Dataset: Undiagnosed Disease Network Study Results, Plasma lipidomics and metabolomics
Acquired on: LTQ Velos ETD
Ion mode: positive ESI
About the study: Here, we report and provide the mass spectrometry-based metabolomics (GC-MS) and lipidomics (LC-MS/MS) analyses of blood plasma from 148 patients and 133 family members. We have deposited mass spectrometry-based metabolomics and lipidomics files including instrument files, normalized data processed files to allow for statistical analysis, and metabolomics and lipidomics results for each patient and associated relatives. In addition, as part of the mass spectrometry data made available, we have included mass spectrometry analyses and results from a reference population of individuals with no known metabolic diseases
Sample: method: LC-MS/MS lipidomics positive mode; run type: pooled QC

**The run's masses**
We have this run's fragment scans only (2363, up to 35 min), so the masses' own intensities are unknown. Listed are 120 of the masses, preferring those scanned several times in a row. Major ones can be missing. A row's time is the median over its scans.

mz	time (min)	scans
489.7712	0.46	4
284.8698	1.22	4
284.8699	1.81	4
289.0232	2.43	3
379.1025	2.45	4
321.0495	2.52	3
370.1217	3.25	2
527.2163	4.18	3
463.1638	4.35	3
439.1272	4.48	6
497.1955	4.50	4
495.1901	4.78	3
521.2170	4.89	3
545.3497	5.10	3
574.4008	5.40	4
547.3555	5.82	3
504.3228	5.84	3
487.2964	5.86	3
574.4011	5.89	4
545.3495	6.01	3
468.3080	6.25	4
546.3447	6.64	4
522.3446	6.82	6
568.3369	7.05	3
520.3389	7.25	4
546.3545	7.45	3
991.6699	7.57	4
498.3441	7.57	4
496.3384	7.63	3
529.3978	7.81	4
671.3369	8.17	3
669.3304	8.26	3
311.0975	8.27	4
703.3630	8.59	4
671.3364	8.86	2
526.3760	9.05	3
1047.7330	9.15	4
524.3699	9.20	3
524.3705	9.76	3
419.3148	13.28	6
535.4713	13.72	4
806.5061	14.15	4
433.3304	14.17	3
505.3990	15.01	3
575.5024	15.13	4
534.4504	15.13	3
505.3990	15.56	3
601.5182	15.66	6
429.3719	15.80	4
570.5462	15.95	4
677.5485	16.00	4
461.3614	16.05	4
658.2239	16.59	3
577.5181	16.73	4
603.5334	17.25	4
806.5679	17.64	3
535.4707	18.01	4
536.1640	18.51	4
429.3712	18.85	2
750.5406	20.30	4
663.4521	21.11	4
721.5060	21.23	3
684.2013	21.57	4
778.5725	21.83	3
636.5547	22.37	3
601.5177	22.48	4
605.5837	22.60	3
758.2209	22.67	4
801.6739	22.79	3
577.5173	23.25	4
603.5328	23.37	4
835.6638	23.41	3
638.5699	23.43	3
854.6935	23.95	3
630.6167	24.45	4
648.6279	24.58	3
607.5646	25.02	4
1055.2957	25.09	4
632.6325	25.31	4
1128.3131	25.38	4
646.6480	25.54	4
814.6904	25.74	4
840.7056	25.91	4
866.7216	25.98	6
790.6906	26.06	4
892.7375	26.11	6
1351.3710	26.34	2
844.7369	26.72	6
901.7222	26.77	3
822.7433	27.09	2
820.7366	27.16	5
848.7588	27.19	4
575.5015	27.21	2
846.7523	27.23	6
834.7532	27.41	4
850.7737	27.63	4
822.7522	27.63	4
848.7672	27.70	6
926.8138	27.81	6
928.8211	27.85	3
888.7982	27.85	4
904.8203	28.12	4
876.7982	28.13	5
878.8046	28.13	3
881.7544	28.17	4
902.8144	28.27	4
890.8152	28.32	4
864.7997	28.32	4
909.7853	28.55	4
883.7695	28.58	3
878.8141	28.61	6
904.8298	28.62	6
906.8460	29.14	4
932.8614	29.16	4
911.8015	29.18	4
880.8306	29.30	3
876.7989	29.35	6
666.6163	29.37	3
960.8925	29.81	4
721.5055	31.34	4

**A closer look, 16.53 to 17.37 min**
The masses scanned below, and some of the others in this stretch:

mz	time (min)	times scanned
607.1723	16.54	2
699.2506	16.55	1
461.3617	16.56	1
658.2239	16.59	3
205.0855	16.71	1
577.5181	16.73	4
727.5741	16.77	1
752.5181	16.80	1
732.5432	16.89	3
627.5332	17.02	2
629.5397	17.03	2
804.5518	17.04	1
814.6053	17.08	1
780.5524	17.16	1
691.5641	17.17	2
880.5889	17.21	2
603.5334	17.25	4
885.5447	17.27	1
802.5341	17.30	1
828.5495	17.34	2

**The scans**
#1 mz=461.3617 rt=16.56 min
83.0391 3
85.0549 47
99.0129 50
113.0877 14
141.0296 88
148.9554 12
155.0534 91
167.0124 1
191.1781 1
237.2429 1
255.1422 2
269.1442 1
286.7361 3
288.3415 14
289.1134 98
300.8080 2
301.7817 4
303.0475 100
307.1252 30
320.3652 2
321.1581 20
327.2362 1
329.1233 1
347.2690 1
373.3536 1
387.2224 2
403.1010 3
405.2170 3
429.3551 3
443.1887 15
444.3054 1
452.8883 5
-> Tentative composition C29H49O4+. A better scan would help confirm this. Much of the strong signal is not assigned to this ion.

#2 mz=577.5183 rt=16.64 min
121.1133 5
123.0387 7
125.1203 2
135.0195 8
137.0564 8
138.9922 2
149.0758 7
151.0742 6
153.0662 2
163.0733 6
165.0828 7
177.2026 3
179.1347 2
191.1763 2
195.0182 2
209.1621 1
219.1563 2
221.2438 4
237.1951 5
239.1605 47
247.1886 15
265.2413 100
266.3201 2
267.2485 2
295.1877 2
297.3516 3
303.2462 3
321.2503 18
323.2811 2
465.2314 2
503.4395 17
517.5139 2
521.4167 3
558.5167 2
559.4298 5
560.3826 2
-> The ion is C37H69O4+. A better scan would help confirm this. Much of the strong signal is not assigned to this ion.

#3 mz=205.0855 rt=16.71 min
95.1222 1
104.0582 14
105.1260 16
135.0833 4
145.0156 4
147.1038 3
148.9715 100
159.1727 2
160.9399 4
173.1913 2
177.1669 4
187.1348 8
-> Tentative composition C12H13O3+. A better scan would help confirm this. Much of the strong signal is not assigned to this ion.

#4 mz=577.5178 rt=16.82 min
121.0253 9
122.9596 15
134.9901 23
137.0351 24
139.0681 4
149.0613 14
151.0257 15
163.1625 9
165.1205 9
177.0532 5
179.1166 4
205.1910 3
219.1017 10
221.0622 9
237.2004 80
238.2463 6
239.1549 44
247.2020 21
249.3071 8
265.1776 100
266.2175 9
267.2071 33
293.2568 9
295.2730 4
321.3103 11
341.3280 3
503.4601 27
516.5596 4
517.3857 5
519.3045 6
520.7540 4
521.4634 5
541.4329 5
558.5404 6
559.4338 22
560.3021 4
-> The ion is C37H69O4+. A better scan would help confirm this.

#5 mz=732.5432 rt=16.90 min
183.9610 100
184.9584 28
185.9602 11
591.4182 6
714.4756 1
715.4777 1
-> Tentative composition C40H77NO8P+. What was isolated is the M+2 isotope of that ion.

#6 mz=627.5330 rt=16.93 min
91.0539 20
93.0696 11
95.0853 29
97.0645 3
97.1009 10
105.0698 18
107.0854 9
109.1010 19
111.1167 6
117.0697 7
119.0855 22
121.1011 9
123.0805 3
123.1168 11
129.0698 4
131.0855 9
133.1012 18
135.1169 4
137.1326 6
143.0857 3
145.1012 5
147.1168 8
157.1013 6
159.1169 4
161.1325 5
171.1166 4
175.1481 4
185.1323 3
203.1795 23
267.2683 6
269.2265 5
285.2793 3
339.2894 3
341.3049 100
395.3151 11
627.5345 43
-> Tentative composition C41H71O4+.
Fragment ions:
- 627.5345 C41H71O4+ precursor
- 395.3151 C24H43O4+
- 341.3049 C21H41O3+
- 269.2265 C20H29+
- 267.2683 C18H35O+
- 203.1795 C15H23+
- 175.1481 C13H19+
- 161.1325 C12H17+
- 157.1013 C12H13+
- 147.1168 C11H15+
- 145.1012 C11H13+
- 137.1326 C10H17+
- 135.1169 C10H15+
- 133.1012 C10H13+
- 131.0855 C10H11+
- 123.1168 C9H15+
- 121.1011 C9H13+
- 119.0855 C9H11+
- 117.0697 C9H9+
- 111.1167 C8H15+
- 109.1010 C8H13+
- 107.0854 C8H11+
- 105.0698 C8H9+
- 97.1009 C7H13+
- 95.0853 C7H11+
- 93.0696 C7H9+
- 91.0539 C7H7+

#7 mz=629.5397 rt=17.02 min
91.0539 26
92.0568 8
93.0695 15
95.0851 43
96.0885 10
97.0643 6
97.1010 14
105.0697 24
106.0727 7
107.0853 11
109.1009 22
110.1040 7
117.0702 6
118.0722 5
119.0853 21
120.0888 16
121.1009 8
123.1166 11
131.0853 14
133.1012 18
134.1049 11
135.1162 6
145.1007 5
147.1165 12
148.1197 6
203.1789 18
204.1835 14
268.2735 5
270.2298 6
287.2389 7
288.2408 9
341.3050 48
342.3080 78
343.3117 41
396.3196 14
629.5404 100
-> Tentative composition C41H71O4+. What was isolated is the M+2 isotope of that ion. Confidence 0.58.

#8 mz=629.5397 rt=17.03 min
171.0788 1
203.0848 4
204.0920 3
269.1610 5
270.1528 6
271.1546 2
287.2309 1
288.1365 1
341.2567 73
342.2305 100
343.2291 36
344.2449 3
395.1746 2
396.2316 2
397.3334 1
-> Tentative composition C41H71O4+. What was isolated is the M+2 isotope of that ion.

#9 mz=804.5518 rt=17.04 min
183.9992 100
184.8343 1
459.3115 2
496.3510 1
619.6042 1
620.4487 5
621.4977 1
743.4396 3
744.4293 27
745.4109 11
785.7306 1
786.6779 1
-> Tentative composition C46H79NO8P+. A better scan would help confirm this.

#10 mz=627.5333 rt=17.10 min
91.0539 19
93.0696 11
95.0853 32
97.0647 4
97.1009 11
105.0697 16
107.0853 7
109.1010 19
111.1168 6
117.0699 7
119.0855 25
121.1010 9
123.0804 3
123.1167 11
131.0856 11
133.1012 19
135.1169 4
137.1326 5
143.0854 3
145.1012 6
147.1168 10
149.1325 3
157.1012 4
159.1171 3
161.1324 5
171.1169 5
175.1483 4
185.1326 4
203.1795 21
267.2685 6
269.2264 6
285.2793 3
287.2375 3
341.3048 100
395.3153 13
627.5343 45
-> Tentative composition C41H71O4+.
Fragment ions:
- 627.5343 C41H71O4+ precursor
- 395.3153 C24H43O4+
- 341.3048 C21H41O3+
- 269.2264 C20H29+
- 267.2685 C18H35O+
- 203.1795 C15H23+
- 171.1169 C13H15+
- 161.1324 C12H17+
- 147.1168 C11H15+
- 145.1012 C11H13+
- 137.1326 C10H17+
- 133.1012 C10H13+
- 131.0856 C10H11+
- 123.1167 C9H15+
- 121.1010 C9H13+
- 119.0855 C9H11+
- 117.0699 C9H9+
- 111.1168 C8H15+
- 109.1010 C8H13+
- 107.0853 C8H11+
- 105.0697 C8H9+
- 97.1009 C7H13+
- 95.0853 C7H11+
- 93.0696 C7H9+
- 91.0539 C7H7+

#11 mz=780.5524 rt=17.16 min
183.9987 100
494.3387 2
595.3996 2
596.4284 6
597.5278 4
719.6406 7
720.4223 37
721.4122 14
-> Tentative composition C44H79NO8P+.

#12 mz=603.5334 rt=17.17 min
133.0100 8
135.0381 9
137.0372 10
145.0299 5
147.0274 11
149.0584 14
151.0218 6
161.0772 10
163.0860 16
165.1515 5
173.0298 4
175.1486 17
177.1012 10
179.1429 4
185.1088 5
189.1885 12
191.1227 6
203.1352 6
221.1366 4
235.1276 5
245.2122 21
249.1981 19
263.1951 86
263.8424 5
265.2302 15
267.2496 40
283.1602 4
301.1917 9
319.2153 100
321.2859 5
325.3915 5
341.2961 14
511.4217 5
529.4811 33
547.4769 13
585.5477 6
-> Tentative composition C39H71O4+. A better scan would help confirm this. Much of the strong signal is not assigned to this ion.

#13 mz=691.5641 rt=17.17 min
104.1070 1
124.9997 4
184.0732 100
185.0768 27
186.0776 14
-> Likely inorganic or metal-containing ion. A better scan would help confirm this. Confidence 0.76.

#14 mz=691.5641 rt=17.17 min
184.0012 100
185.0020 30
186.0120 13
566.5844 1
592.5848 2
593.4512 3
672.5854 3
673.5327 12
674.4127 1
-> Likely inorganic or metal-containing ion. A better scan would help confirm this. Confidence 0.77.

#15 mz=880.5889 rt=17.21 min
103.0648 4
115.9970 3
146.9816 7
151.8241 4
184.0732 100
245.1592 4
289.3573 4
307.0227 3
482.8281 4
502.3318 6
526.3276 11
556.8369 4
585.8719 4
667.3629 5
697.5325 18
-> Tentative composition C45H87NO13P+. A better scan would help confirm this. Confidence 0.69.
Fragment ions:
- 697.5325 C44H74O4P+
- 184.0732 C5H15NO4P+

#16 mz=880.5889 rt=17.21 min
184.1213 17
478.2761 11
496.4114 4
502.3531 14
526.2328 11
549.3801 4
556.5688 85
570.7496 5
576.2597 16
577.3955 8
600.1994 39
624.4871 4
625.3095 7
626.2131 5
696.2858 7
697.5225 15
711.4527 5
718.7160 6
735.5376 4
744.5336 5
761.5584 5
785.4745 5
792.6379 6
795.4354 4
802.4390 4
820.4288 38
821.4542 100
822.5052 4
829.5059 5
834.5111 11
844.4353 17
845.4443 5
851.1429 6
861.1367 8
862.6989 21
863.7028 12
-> Tentative composition C45H87NO13P+. Much of the strong signal is not assigned to this ion.

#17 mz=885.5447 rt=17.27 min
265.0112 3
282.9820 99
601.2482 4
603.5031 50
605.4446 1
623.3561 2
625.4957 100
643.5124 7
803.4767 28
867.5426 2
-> C45H83NaO13P+; most likely C45H83O13P as [M+Na]+. No structure assigned. A better scan would help confirm this. Confidence 0.72.
Fragment ions:
- 282.9820 C5H9NaO10P+

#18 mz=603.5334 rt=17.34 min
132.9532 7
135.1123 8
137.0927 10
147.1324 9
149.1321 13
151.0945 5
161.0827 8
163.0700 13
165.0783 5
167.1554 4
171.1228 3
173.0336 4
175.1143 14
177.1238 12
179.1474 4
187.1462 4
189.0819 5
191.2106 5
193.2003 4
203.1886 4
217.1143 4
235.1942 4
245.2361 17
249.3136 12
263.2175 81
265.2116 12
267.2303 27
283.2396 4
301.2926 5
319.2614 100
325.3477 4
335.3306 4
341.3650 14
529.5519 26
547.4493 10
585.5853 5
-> Tentative composition C39H71O4+.

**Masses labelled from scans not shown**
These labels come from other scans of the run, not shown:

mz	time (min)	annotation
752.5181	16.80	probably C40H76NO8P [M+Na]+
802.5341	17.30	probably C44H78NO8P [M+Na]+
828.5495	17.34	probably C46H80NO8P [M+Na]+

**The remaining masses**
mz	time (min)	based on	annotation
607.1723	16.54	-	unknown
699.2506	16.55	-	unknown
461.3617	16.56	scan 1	tentatively C29H49O4+ (the spectrum may be mixed)
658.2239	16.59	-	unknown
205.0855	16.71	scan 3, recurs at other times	tentatively C12H13O3+ (the spectrum may be mixed) (perhaps background, or a peak's tail)
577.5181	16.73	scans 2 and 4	probably C37H69O4+ (the spectrum may be mixed)
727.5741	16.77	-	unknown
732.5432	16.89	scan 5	perhaps an isotope peak of C40H77NO8P+
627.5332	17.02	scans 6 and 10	tentatively C41H71O4+
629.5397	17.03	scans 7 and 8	perhaps an isotope peak of C41H71O4+
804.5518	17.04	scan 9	tentatively C46H79NO8P+
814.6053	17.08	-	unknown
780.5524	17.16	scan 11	tentatively C44H79NO8P+
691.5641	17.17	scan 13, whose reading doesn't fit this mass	unknown
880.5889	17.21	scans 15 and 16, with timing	probably [M+NH4]+ of the molecule that gives 885.5447 (C45H83O13P)
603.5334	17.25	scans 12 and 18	tentatively C39H71O4+ (the spectrum may be mixed)
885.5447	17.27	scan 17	probably C45H83O13P [M+Na]+

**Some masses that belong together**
- At 17.27 min, 2 masses probably come from one molecule, C45H83O13P: 885.5447 [M+Na]+ and 880.5889 [M+NH4]+.